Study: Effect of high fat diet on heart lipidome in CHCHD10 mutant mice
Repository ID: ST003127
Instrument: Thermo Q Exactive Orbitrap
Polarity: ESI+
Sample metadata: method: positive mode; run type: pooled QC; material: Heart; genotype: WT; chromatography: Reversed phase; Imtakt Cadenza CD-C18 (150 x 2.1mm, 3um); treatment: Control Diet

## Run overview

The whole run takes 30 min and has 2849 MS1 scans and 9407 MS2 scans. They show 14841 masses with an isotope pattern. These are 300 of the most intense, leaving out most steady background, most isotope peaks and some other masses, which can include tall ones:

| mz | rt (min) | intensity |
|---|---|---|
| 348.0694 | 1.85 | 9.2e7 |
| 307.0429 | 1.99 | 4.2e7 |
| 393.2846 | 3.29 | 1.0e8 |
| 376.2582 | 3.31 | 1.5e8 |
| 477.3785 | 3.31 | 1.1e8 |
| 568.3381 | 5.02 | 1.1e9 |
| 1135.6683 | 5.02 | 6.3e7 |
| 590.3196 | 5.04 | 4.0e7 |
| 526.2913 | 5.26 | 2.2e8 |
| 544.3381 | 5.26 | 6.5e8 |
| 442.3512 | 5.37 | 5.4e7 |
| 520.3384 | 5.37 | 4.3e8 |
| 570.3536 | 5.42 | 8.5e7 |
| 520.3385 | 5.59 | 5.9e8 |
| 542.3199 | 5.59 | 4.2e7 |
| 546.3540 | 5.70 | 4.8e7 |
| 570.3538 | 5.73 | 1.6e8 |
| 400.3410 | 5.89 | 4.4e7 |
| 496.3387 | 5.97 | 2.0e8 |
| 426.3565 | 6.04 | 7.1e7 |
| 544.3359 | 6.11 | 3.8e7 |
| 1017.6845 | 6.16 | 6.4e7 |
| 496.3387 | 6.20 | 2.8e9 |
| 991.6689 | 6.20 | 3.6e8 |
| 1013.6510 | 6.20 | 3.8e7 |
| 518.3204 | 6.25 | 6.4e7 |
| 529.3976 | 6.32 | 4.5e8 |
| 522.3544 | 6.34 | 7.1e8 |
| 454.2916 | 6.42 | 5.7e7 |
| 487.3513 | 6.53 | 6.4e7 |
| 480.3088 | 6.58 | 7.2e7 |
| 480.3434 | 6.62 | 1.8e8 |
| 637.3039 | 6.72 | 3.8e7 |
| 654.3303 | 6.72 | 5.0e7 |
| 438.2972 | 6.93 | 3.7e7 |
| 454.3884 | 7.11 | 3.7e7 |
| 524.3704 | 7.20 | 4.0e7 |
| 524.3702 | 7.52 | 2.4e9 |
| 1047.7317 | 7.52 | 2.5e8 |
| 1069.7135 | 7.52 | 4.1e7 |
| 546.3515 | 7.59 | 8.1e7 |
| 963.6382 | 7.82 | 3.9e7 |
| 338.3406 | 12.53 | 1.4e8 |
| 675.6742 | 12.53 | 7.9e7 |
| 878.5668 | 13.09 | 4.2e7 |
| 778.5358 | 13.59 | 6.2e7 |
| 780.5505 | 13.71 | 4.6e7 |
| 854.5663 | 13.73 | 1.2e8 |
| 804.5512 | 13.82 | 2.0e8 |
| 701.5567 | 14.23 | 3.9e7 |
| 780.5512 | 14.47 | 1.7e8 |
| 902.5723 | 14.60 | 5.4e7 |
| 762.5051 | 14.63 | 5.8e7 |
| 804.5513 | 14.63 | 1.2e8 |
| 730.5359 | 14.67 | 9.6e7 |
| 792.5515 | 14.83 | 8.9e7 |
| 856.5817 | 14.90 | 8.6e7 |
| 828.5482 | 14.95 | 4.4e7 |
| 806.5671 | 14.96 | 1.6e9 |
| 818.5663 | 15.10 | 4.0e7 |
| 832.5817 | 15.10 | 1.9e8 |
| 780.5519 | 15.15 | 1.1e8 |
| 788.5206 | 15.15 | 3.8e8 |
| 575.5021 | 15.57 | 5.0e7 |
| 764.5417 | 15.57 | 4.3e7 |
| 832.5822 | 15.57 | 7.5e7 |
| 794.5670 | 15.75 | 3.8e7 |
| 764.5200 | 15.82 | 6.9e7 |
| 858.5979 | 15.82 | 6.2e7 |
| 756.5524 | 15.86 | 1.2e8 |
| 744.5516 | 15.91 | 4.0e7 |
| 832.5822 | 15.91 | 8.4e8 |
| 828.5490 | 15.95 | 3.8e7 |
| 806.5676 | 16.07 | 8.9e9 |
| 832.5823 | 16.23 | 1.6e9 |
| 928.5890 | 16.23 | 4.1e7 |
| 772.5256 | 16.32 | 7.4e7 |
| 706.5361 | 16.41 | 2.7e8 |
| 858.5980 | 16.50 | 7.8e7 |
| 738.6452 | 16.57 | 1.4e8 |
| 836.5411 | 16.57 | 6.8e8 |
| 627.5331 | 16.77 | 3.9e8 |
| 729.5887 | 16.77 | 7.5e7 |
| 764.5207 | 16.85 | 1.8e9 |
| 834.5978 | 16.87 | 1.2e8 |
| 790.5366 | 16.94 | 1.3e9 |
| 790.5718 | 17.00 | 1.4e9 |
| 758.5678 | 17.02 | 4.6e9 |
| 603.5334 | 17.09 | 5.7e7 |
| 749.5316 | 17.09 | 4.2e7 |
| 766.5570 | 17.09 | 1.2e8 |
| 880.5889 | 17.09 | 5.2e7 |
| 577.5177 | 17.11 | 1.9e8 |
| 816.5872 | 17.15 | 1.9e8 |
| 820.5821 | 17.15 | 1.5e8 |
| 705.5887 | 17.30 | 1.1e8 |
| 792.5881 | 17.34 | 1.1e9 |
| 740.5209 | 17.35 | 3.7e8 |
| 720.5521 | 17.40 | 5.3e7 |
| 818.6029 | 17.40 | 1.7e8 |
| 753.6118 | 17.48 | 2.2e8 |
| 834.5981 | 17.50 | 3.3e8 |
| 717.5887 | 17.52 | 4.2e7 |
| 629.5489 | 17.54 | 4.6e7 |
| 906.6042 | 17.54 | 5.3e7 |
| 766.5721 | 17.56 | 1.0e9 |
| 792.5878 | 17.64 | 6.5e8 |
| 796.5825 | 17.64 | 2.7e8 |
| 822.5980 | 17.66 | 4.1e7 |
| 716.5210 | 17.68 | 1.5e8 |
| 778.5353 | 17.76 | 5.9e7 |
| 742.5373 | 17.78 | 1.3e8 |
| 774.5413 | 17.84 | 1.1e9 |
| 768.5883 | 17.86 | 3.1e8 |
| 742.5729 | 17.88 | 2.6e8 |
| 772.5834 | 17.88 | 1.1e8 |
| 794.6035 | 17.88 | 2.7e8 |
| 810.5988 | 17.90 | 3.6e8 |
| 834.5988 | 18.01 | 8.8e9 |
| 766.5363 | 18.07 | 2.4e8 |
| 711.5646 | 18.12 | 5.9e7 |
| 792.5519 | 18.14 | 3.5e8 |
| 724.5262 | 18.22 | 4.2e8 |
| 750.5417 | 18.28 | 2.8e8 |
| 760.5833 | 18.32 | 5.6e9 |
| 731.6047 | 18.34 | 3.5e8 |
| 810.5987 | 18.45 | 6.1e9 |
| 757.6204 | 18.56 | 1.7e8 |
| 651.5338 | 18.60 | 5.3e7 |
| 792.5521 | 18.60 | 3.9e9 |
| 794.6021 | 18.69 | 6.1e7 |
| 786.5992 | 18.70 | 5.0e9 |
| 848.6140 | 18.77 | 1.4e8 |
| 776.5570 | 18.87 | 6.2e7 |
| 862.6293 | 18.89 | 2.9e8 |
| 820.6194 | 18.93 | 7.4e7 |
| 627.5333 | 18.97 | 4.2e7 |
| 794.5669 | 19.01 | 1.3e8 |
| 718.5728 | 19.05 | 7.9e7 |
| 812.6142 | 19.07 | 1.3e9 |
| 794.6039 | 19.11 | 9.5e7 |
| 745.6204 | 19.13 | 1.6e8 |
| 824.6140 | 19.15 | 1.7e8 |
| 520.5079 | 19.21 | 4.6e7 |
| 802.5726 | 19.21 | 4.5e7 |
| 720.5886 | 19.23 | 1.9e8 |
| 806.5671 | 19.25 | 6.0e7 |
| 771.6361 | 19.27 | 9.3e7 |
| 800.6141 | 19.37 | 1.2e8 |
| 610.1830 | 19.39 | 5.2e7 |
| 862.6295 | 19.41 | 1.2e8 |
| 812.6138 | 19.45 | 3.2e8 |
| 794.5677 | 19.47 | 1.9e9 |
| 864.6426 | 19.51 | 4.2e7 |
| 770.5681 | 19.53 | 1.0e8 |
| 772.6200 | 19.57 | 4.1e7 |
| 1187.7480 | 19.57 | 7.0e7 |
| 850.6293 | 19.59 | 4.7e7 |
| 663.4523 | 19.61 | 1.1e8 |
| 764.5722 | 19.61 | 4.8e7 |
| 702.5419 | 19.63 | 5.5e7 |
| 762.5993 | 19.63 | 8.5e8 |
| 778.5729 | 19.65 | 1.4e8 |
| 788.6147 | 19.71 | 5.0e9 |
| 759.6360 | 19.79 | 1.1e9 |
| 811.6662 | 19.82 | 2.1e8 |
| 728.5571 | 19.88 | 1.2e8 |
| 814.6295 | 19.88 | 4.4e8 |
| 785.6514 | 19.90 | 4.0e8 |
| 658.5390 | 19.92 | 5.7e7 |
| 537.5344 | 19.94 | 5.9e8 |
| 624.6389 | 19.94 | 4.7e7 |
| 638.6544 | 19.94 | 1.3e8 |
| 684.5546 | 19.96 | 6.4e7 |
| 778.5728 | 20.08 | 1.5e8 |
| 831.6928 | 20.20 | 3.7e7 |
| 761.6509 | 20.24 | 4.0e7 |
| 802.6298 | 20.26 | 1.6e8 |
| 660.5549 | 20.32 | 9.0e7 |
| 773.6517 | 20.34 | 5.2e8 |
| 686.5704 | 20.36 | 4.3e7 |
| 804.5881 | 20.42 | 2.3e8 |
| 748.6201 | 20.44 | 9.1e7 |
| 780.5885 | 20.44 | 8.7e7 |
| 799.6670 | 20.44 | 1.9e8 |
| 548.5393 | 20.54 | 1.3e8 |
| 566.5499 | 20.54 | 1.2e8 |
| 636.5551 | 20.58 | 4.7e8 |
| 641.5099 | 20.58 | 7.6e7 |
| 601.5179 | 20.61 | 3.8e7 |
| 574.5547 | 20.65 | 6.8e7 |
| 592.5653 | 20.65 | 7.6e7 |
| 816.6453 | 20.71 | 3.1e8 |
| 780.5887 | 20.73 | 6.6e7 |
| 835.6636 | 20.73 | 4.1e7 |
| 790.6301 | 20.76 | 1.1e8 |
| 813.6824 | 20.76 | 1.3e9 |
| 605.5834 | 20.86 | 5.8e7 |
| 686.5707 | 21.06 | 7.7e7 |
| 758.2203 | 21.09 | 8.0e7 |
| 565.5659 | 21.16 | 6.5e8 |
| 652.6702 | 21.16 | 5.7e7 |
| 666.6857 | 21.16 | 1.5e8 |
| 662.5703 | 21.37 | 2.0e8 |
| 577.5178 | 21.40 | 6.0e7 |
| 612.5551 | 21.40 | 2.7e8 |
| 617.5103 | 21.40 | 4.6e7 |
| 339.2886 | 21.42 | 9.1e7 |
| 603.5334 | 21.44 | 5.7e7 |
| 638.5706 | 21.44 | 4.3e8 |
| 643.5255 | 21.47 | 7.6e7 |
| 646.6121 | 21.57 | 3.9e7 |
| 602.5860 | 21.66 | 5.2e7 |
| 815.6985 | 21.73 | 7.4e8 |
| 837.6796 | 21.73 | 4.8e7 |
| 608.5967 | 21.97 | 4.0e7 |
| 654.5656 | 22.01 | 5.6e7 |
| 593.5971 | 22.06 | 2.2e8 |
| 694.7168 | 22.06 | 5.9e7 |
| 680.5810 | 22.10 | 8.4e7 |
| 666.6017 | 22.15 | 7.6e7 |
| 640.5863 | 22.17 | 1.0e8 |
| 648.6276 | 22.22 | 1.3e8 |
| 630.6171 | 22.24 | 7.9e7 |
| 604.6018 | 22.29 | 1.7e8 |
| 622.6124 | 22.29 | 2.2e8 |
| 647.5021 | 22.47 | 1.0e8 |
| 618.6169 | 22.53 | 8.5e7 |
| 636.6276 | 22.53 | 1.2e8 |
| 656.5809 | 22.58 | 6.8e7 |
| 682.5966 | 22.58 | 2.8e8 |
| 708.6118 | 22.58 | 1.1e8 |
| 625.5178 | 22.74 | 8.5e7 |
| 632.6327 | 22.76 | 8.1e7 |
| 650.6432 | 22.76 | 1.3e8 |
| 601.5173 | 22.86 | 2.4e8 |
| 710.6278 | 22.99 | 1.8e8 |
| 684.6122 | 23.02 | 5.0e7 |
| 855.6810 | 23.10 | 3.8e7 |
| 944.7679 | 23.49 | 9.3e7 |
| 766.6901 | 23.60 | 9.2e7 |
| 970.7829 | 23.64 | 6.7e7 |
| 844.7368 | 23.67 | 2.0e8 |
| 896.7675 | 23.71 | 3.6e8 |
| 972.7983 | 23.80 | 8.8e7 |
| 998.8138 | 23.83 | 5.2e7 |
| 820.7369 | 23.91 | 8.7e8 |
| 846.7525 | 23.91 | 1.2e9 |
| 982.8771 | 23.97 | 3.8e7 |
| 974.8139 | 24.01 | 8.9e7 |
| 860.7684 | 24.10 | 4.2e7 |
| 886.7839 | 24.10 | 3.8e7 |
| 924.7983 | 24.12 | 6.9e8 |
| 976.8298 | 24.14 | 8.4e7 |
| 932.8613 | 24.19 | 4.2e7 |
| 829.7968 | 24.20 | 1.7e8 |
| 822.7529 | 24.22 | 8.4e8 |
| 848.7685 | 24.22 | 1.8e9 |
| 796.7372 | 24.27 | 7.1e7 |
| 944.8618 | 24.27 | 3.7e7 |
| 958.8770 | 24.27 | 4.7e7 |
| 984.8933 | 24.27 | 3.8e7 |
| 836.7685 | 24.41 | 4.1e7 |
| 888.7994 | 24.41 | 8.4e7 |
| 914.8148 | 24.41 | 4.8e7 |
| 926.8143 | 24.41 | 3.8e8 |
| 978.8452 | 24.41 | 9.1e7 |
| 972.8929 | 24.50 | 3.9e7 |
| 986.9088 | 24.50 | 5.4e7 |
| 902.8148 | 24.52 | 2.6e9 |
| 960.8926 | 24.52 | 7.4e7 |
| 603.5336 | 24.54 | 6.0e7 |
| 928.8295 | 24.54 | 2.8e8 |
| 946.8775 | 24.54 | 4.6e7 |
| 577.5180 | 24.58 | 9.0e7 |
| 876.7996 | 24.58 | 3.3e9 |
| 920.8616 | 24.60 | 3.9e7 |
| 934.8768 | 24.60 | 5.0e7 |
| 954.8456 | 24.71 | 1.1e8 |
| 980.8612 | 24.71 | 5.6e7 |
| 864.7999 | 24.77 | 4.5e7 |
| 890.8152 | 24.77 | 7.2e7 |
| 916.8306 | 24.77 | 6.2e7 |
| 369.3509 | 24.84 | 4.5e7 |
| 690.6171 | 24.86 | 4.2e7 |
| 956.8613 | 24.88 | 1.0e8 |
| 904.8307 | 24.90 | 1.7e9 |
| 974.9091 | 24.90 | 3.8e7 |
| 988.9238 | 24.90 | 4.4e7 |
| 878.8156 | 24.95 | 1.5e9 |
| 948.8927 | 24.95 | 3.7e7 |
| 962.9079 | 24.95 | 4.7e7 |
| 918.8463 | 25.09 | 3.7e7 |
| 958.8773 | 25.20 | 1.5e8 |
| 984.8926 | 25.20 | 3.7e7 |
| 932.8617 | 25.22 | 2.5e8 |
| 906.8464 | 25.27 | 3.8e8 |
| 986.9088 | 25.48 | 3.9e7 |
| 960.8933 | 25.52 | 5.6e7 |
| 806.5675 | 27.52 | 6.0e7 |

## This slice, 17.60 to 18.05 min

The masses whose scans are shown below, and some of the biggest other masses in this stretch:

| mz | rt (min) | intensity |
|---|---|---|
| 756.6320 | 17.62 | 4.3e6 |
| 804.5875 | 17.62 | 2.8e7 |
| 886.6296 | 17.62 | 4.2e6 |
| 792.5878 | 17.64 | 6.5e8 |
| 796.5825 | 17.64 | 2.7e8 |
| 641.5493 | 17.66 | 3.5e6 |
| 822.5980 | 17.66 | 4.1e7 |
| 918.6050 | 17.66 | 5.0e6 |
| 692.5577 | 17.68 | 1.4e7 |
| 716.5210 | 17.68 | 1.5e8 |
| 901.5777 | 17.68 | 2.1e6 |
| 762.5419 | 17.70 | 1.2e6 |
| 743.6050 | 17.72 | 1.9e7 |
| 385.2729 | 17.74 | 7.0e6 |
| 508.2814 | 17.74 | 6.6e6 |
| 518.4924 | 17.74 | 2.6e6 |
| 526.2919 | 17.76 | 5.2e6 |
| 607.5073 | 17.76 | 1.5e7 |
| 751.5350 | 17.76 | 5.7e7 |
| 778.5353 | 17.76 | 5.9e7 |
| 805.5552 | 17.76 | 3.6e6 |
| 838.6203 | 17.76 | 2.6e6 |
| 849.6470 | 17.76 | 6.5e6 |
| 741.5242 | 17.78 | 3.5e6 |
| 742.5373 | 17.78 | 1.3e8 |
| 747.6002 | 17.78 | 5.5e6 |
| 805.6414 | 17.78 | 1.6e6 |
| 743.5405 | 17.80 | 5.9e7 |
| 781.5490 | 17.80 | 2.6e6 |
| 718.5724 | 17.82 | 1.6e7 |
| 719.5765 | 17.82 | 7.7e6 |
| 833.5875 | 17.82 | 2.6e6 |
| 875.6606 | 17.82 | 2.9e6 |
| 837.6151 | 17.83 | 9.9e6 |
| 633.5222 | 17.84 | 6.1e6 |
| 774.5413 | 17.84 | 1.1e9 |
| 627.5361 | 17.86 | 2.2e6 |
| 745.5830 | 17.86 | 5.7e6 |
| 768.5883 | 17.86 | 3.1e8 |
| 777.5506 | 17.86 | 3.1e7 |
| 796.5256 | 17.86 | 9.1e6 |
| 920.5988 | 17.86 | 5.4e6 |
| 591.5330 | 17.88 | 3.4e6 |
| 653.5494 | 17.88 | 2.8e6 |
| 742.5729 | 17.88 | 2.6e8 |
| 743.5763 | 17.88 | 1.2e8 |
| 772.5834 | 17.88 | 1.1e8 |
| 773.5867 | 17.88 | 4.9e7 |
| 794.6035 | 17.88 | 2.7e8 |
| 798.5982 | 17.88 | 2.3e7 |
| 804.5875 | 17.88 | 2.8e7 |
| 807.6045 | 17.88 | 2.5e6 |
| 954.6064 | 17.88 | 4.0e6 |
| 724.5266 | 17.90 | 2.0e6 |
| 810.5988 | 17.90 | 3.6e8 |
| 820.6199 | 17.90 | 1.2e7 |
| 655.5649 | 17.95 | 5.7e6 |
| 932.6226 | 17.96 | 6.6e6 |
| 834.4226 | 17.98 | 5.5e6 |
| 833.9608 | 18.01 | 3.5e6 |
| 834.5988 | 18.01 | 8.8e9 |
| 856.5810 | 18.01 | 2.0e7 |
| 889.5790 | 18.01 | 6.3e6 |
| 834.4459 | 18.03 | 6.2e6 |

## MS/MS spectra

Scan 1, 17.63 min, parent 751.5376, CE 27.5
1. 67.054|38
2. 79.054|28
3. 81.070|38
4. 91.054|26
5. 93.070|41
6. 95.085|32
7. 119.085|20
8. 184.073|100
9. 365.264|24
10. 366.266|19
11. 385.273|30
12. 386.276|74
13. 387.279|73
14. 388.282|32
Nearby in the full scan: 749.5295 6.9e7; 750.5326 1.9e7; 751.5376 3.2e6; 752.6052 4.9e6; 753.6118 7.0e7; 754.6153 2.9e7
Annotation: Best ion formula, uncertain: C42H76N2O7P+. This ion alone may not settle the call. Confidence 0.63.
Annotated peaks: 67.054: C5H7+ | 79.054: C6H7+ | 81.070: C6H9+ | 91.054: C7H7+ | 93.070: C7H9+ | 95.085: C7H11+ | 119.085: C9H11+ | 385.273: C25H37O3+

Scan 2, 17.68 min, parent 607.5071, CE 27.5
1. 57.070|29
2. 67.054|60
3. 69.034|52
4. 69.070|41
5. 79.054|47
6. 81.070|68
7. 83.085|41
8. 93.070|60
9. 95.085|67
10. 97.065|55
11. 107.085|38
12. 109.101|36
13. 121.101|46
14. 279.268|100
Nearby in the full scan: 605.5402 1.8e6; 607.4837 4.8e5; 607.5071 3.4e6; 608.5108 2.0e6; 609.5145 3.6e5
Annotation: Best ion formula, uncertain: C41H67O3+.
Annotated peaks: 57.070: C4H9+ | 67.054: C5H7+ | 69.034: C4H5O+ | 69.070: C5H9+ | 79.054: C6H7+ | 81.070: C6H9+ | 83.085: C6H11+ | 93.070: C7H9+ | 95.085: C7H11+ | 97.065: C6H9O+ | 107.085: C8H11+ | 109.101: C8H13+ | 121.101: C9H13+ | 279.268: C19H35O+

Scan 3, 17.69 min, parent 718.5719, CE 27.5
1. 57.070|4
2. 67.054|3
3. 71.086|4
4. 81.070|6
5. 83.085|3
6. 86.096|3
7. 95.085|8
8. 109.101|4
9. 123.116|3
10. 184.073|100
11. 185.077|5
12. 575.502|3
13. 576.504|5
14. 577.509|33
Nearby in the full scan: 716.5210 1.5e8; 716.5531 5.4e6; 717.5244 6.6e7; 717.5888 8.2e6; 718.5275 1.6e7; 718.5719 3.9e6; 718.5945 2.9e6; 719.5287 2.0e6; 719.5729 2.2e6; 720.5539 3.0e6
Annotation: Best ion formula, uncertain: C40H81NO7P+. Confidence 0.81. Likely class: Glycerophospholipids. The spectrum may be mixed.
Annotated peaks: 57.070: C4H9+ | 81.070: C6H9+ | 95.085: C7H11+

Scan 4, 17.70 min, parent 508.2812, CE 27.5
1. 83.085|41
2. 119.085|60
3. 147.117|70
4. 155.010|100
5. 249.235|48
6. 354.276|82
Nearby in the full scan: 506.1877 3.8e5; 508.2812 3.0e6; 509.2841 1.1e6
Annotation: Best ion formula, uncertain: C27H43NO6P+. Confidence 0.55.
Annotated peaks: 83.085: C6H11+ | 119.085: C9H11+ | 147.117: C11H15+ | 155.010: C3H8O5P+
Chance of each structure for C27H44NO7P [M+H-H2O]+: GP-NAE 22:6, CCC=CCC=CCC=CCC=CCC=CCC=CCCC(=O)NCCOP(=O)(O)OCC(O)CO: 43% | not listed: 57%

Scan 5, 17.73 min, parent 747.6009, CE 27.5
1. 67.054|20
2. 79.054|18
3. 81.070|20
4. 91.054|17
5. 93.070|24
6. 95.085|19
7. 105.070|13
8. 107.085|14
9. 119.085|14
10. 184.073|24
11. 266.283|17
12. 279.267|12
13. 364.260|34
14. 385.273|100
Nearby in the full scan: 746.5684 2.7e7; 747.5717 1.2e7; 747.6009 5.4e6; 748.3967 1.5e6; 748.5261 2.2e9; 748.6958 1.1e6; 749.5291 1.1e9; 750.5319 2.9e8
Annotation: Low-mass fragments fit 119.085 C9H11+, 107.085 C8H11+, 105.070 C8H9+, 95.085 C7H11+, 93.070 C7H9+, 91.054 C7H7+, 81.070 C6H9+, 79.054 C6H7+, 67.054 C5H7+. Commonly read as 91.054 (benzyl or tropylium), though other structures fit. The spectrum may be mixed.

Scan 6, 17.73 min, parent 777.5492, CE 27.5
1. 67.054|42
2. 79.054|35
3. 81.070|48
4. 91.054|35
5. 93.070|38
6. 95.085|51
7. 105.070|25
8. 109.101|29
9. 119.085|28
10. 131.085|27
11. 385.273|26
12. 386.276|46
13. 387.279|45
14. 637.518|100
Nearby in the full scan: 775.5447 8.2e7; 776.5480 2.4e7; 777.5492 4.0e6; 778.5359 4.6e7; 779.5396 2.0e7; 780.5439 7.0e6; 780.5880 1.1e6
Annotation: Low-mass fragments fit 131.085 C10H11+, 119.085 C9H11+, 109.101 C8H13+, 105.070 C8H9+, 95.085 C7H11+, 93.070 C7H9+, 91.054 C7H7+, 81.070 C6H9+, 79.054 C6H7+, 67.054 C5H7+. Commonly read as 91.054 (benzyl or tropylium), though other structures fit.

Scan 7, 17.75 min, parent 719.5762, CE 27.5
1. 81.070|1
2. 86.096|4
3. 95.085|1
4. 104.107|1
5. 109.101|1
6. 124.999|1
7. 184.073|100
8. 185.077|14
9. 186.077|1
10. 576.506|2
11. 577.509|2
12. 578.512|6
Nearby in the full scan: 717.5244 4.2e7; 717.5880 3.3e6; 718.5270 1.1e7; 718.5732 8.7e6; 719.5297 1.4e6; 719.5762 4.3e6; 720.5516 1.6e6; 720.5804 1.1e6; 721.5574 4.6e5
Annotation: [M+H]+ of PC O-32:1, C40H80NO7P. The selected precursor is its M+1 isotope peak. Confidence 0.91.

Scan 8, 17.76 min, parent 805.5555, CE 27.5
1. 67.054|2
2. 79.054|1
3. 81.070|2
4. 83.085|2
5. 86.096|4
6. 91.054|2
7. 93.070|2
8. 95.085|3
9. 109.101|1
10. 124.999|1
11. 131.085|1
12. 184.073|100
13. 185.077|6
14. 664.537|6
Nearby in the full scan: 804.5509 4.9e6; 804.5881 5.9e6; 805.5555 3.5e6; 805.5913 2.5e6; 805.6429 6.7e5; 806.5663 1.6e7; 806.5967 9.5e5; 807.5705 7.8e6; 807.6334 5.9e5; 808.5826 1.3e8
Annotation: Composition C46H79NO8P+; not identified further. Confidence 0.98. Likely class: Glycerophospholipids. The selected precursor is its M+1 isotope peak.

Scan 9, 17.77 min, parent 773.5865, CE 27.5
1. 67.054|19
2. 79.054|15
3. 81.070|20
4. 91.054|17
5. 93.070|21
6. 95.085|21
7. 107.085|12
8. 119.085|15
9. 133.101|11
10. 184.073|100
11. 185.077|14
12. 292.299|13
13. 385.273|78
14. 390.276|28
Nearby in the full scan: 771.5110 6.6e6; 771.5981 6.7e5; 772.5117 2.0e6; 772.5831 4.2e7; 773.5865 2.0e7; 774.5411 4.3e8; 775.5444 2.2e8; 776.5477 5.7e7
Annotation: Best ion formula, uncertain: C43H83NO8P+.

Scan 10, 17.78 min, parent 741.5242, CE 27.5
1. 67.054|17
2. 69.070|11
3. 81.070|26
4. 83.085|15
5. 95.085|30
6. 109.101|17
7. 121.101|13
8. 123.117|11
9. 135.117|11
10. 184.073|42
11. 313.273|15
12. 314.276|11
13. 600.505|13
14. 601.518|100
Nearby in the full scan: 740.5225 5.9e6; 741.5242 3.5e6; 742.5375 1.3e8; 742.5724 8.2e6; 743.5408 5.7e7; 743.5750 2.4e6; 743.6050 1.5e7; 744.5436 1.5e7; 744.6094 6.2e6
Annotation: Composition C41H75NO8P+; not identified further. Confidence 0.98. Likely class: Glycerophospholipids. The selected precursor is its M+1 isotope peak.

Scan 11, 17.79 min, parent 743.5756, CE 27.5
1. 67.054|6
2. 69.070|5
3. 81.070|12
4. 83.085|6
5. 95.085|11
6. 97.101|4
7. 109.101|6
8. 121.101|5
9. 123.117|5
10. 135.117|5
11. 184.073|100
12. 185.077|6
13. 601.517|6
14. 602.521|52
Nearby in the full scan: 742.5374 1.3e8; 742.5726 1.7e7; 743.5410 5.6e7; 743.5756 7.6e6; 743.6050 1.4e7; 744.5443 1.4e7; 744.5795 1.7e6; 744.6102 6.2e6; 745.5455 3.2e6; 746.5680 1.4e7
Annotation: Likely the lipid PC O-34:3 (C42H80NO7P, [M+H]+). The selected precursor is its M+1 isotope peak. Confidence 0.82. The spectrum may be mixed.

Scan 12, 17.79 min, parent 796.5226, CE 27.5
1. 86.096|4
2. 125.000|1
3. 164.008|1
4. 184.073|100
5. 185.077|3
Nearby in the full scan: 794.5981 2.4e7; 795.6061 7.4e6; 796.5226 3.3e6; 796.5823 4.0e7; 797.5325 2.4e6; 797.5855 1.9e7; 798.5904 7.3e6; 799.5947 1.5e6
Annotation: Likely the lipid PC 34:2 (C42H80NO8P, [M+K]+). This ion alone may not settle the call. Confidence 0.74. The spectrum may be mixed.

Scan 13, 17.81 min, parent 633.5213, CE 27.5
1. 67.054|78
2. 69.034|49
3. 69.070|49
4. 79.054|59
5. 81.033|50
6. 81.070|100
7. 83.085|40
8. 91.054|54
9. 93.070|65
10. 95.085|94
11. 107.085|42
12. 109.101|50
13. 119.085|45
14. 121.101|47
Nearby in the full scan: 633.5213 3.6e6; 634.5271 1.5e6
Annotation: Formula candidates: C43H69O3+ 0.52. The first would be C43H68O3 as [M+H]+. If C43H69O3+: fragment formulas: 121.101 C9H13+, 119.085 C9H11+, 109.101 C8H13+, 107.085 C8H11+, 95.085 C7H11+, 93.070 C7H9+, 91.054 C7H7+, 83.085 C6H11+, 81.070 C6H9+, 81.033 C5H5O+, 79.054 C6H7+, 69.070 C5H9+, 69.034 C4H5O+, 67.054 C5H7+.

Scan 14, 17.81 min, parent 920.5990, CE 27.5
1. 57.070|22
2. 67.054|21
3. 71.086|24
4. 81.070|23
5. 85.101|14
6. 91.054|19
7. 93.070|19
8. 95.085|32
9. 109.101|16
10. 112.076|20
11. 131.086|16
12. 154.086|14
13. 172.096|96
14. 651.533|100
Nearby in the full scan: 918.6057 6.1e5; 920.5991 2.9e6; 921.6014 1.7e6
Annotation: Low-mass fragments fit 172.096 C8H14NO3+, 154.086 C8H12NO2+, 131.086 C10H11+, 112.076 C6H10NO+, 109.101 C8H13+, 95.085 C7H11+, 93.070 C7H9+, 91.054 C7H7+, 85.101 C6H13+, 81.070 C6H9+, 71.086 C5H11+, 67.054 C5H7+, 57.070 C4H9+. Commonly read as 91.054 (benzyl or tropylium), though other structures fit.

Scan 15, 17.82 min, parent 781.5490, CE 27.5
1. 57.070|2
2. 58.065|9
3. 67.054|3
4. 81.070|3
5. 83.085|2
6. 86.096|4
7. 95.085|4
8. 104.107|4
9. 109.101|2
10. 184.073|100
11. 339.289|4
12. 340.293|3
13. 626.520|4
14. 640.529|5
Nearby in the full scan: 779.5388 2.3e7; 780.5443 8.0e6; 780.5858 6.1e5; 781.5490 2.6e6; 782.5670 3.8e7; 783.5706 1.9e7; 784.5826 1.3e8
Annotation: Best ion formula, uncertain: C43H78N2O8P+.
Annotated peaks: 58.065: C3H8N+ | 104.107: C5H14NO+ | 640.529: C41H70NO4+ (loss of C2H8NO4P)

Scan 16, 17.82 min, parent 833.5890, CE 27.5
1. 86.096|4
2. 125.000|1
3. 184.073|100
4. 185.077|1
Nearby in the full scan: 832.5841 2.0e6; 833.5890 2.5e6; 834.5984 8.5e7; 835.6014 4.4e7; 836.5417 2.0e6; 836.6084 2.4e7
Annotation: Likely the lipid PC 40:7 (C48H82NO8P, [M+H]+). The selected precursor is its M+1 isotope peak. Confidence 0.86.

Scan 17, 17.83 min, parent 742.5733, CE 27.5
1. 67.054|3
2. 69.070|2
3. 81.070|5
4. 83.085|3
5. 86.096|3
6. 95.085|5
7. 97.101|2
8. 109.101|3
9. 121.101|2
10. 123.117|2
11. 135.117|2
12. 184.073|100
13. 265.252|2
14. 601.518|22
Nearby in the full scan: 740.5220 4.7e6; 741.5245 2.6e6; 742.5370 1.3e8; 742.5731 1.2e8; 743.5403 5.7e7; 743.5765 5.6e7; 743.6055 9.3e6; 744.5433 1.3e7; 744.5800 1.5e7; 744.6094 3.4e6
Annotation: C42H81NO7P+; most likely C42H80NO7P as [M+H]+. No structure assigned. Confidence 0.86. Likely class: Glycerophospholipids. The spectrum may be mixed.
Annotated peaks: 81.070: C6H9+ | 95.085: C7H11+ | 601.518: C39H69O4+

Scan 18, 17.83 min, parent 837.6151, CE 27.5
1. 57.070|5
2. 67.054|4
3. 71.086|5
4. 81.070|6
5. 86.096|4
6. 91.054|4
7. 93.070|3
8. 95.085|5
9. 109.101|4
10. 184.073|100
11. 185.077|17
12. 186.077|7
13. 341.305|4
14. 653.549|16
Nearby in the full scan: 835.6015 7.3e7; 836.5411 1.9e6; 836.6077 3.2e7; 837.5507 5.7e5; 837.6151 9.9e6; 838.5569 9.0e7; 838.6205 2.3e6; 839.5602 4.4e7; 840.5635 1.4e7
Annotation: Low-mass fragments fit 95.085 C7H11+, 81.070 C6H9+, 71.086 C5H11+.

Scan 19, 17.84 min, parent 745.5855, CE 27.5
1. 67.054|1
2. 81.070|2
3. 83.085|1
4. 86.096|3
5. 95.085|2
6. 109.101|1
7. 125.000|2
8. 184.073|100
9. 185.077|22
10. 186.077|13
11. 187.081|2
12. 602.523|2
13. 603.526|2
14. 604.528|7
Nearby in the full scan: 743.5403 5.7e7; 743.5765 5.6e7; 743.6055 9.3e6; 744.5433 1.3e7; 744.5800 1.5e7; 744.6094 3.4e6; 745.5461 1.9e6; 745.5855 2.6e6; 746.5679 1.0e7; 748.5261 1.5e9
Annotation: C41H82N2O7P+; most likely C41H81N2O7P as [M+H]+. No structure assigned. Confidence 0.78.
Annotated peaks: 604.528: C38H70NO4+

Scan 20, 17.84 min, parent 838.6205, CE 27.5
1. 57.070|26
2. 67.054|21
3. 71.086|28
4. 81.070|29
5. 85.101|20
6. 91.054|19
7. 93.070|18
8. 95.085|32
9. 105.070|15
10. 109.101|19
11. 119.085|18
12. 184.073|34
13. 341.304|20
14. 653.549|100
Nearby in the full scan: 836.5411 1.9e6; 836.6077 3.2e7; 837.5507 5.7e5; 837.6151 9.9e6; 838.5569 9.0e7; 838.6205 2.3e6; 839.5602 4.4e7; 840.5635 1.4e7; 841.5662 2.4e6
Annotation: Low-mass fragments fit 119.085 C9H11+, 109.101 C8H13+, 105.070 C8H9+, 95.085 C7H11+, 93.070 C7H9+, 91.054 C7H7+, 85.101 C6H13+, 81.070 C6H9+, 71.086 C5H11+, 67.054 C5H7+, 57.070 C4H9+. Commonly read as 91.054 (benzyl or tropylium), though other structures fit. The spectrum may be mixed.

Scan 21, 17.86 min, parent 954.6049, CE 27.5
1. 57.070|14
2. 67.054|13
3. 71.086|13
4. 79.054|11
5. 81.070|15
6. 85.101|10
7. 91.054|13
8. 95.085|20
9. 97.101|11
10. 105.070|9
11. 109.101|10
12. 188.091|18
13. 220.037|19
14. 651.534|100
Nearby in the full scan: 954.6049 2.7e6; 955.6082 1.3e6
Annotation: Best ion formula, uncertain: C49H90NNaO13P+. This ion alone may not settle the call. Confidence 0.86.
Annotated peaks: 57.070: C4H9+ | 67.054: C5H7+ | 71.086: C5H11+ | 79.054: C6H7+ | 81.070: C6H9+ | 85.101: C6H13+ | 91.054: C7H7+ | 95.085: C7H11+ | 97.101: C7H13+ | 105.070: C8H9+ | 109.101: C8H13+ | 188.091: C8H14NO4+

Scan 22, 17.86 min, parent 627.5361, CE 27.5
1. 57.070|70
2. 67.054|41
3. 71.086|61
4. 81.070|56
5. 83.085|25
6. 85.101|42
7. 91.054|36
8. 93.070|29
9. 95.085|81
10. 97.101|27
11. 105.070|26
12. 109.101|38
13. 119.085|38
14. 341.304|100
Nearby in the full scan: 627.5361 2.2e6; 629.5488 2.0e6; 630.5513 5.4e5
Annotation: Best ion formula, uncertain: C41H71O4+. Confidence 0.51.
Annotated peaks: 57.070: C4H9+ | 67.054: C5H7+ | 71.086: C5H11+ | 81.070: C6H9+ | 83.085: C6H11+ | 85.101: C6H13+ | 91.054: C7H7+ | 93.070: C7H9+ | 95.085: C7H11+ | 97.101: C7H13+ | 105.070: C8H9+ | 109.101: C8H13+ | 119.085: C9H11+ | 341.304: C21H41O3+

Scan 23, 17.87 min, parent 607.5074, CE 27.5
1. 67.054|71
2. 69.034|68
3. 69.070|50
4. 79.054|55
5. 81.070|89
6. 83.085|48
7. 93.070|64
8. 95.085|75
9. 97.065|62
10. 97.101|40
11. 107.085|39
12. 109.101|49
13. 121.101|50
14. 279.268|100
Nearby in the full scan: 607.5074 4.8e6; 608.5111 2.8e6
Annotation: Best ion formula, uncertain: C41H67O3+.
Annotated peaks: 67.054: C5H7+ | 69.034: C4H5O+ | 69.070: C5H9+ | 79.054: C6H7+ | 81.070: C6H9+ | 83.085: C6H11+ | 93.070: C7H9+ | 95.085: C7H11+ | 97.065: C6H9O+ | 97.101: C7H13+ | 107.085: C8H11+ | 109.101: C8H13+ | 121.101: C9H13+ | 279.268: C19H35O+

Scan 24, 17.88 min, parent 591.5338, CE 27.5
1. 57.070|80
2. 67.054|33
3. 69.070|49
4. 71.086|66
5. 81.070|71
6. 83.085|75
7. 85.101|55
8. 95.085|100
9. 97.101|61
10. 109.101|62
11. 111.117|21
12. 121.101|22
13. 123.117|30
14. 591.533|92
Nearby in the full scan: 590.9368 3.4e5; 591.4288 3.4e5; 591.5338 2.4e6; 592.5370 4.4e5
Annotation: Composition C38H71O4+; not identified further. Confidence 1.00. Likely class: Glycerolipids.
Annotated peaks: 57.070: C4H9+ | 67.054: C5H7+ | 69.070: C5H9+ | 71.086: C5H11+ | 81.070: C6H9+ | 83.085: C6H11+ | 85.101: C6H13+ | 95.085: C7H11+ | 97.101: C7H13+ | 109.101: C8H13+ | 111.117: C8H15+ | 121.101: C9H13+ | 123.117: C9H15+ | 591.533: C38H71O4+ precursor

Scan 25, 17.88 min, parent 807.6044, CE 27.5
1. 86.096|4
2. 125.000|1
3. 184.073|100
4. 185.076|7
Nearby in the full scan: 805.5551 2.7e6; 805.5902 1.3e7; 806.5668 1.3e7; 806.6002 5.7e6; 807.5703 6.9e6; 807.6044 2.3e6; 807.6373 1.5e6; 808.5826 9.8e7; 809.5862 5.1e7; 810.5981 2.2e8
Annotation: Best ion formula, uncertain: C47H85NO7P+. The spectrum may be mixed.

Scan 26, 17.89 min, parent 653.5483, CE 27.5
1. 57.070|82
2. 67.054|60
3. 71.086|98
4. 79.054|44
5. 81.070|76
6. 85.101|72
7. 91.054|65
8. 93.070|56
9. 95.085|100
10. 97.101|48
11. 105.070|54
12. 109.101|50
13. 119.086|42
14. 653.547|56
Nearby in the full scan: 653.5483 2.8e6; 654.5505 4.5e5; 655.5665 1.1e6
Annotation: Composition C43H73O4+; not identified further. Confidence 0.91. Likely class: Glycerolipids.
Annotated peaks: 57.070: C4H9+ | 67.054: C5H7+ | 71.086: C5H11+ | 79.054: C6H7+ | 81.070: C6H9+ | 85.101: C6H13+ | 91.054: C7H7+ | 93.070: C7H9+ | 95.085: C7H11+ | 97.101: C7H13+ | 105.070: C8H9+ | 109.101: C8H13+ | 119.086: C9H11+ | 653.547: C43H73O4+ precursor

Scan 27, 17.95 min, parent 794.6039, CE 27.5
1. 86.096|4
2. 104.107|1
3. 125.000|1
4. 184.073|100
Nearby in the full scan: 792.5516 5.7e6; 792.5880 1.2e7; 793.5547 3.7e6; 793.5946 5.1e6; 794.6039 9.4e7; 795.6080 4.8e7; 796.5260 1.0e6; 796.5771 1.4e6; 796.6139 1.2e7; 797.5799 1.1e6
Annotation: C46H85NO7P+; most likely C46H84NO7P as [M+H]+. No structure assigned. Confidence 0.96. Likely class: Glycerophospholipids.

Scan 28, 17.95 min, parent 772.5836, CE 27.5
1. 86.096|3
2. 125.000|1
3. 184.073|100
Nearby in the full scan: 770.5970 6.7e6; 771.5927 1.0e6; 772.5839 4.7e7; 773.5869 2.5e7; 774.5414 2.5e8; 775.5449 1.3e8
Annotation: C43H83NO8P+; most likely C43H82NO8P as [M+H]+. No structure assigned. Confidence 0.99. Likely class: Glycerophospholipids.

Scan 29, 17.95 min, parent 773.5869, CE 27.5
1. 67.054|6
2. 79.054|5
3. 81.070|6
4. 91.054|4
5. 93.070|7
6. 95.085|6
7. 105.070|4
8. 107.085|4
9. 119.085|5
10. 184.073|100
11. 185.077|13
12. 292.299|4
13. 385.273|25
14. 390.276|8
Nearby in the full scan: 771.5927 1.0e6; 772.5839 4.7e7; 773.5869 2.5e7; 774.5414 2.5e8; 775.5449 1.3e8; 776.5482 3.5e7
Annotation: Best ion formula, uncertain: C43H83NO8P+.

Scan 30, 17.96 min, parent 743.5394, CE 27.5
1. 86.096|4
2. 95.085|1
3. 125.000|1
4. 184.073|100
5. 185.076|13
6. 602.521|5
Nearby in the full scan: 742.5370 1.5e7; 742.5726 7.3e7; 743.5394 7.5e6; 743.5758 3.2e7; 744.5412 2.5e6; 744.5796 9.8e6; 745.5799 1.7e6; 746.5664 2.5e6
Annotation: Best ion formula, uncertain: C41H77NO8P+. Confidence 0.87. Likely class: Glycerophospholipids. The selected precursor is its M+1 isotope peak. The spectrum may be mixed.

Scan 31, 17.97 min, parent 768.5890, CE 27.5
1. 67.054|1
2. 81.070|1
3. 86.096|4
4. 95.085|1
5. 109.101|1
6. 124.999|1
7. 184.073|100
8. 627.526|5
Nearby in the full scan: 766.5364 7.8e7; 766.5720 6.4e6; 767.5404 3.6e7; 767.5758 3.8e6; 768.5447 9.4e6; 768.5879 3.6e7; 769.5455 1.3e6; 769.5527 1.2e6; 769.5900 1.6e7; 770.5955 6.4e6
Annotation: Level 3: PC O-36:4 | C44H82NO7P | [M+H]+. Only the total of carbons and double bonds is known.

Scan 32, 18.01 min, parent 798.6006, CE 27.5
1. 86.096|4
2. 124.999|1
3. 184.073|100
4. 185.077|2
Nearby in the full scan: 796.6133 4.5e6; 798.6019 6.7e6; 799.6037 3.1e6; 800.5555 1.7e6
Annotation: Best ion formula, uncertain: C45H85NO8P+.

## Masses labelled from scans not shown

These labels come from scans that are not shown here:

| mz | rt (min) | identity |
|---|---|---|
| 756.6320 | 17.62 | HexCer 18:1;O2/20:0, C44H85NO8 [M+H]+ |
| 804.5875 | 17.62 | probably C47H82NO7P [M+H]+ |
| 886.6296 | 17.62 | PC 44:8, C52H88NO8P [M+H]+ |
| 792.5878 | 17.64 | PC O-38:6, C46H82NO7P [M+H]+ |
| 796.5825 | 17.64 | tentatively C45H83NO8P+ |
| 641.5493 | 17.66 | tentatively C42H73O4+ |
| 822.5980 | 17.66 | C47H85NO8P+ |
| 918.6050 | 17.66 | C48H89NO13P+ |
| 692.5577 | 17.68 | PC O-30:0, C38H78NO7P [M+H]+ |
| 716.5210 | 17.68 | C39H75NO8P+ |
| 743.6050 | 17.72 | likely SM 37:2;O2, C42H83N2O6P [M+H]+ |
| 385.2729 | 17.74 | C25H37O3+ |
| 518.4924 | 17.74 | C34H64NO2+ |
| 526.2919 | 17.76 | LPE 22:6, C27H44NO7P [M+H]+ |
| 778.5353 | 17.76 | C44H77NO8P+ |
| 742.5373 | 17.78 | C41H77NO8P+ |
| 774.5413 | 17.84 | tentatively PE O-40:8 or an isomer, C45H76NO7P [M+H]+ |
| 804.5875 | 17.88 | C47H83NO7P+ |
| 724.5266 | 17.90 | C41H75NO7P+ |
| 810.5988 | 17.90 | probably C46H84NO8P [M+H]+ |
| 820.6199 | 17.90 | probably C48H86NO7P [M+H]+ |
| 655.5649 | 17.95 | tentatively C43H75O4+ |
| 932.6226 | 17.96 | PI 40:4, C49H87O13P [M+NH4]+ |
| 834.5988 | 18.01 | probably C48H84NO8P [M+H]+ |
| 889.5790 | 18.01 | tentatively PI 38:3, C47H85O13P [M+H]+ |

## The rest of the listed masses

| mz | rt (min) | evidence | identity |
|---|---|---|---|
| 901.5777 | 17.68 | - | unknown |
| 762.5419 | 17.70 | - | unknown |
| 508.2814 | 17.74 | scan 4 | tentatively C27H43NO6P+ |
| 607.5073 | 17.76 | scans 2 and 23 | tentatively C41H67O3+ |
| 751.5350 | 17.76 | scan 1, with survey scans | probably an isotope peak of 748.5261, and not the ion that its scan alone suggests |
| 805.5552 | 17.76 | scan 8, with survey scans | probably an isotope peak of 804.5512 |
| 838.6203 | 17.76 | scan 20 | unknown |
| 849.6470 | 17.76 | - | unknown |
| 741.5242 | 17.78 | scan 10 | perhaps an isotope peak of C41H75NO8P+ |
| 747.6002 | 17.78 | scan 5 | unknown |
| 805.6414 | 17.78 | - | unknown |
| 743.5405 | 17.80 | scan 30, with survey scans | probably an isotope peak of 742.5373 |
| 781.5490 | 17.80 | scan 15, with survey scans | probably an isotope peak of 778.5353, and not the ion that its scan alone suggests |
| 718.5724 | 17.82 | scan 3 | tentatively C40H81NO7P+ (the spectrum may be mixed) |
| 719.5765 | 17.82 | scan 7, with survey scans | probably an isotope peak of 718.5724 |
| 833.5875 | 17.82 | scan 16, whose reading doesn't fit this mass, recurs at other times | unknown (perhaps background, or a peak's tail) |
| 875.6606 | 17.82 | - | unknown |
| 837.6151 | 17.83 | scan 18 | unknown |
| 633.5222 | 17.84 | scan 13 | unknown |
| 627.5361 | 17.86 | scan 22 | tentatively C41H71O4+ |
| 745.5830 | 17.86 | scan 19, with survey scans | probably an isotope peak of 742.5729, and not the ion that its scan alone suggests |
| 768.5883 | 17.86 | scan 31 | PC O-36:4, C44H82NO7P [M+H]+ |
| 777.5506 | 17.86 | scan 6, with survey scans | probably an isotope peak of 774.5413 |
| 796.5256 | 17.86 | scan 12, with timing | likely PC 34:2, C42H80NO8P [M+K]+ (the spectrum may be mixed), though it may just be [M+Na]+ of the molecule that gives 774.5413 (tentatively PE O-40:8 or an isomer) |
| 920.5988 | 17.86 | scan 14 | unknown |
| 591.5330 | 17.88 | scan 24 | C38H71O4+ |
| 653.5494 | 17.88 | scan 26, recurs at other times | C43H73O4+ (perhaps background, or a peak's tail) |
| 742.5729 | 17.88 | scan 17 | probably C42H80NO7P [M+H]+ (the spectrum may be mixed) |
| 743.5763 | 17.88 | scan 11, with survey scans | probably an isotope peak of 742.5729 |
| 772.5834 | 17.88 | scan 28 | probably C43H82NO8P [M+H]+ |
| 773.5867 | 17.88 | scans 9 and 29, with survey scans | probably an isotope peak of 772.5834 |
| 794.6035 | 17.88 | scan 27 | probably C46H84NO7P [M+H]+ |
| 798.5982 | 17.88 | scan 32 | tentatively C45H85NO8P+ |
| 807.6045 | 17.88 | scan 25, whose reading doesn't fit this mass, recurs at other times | unknown (perhaps background, or a peak's tail) |
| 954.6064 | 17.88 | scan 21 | tentatively C49H90NNaO13P+ |
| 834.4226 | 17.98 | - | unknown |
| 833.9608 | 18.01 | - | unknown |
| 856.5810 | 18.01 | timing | probably [M+Na]+ of the molecule that gives 834.5988 (C48H84NO8P) |
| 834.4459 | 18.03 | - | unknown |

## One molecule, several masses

- At 18.01 min, 2 masses probably come from one molecule, C48H84NO8P: 834.5988 [M+H]+ and 856.5810 [M+Na]+.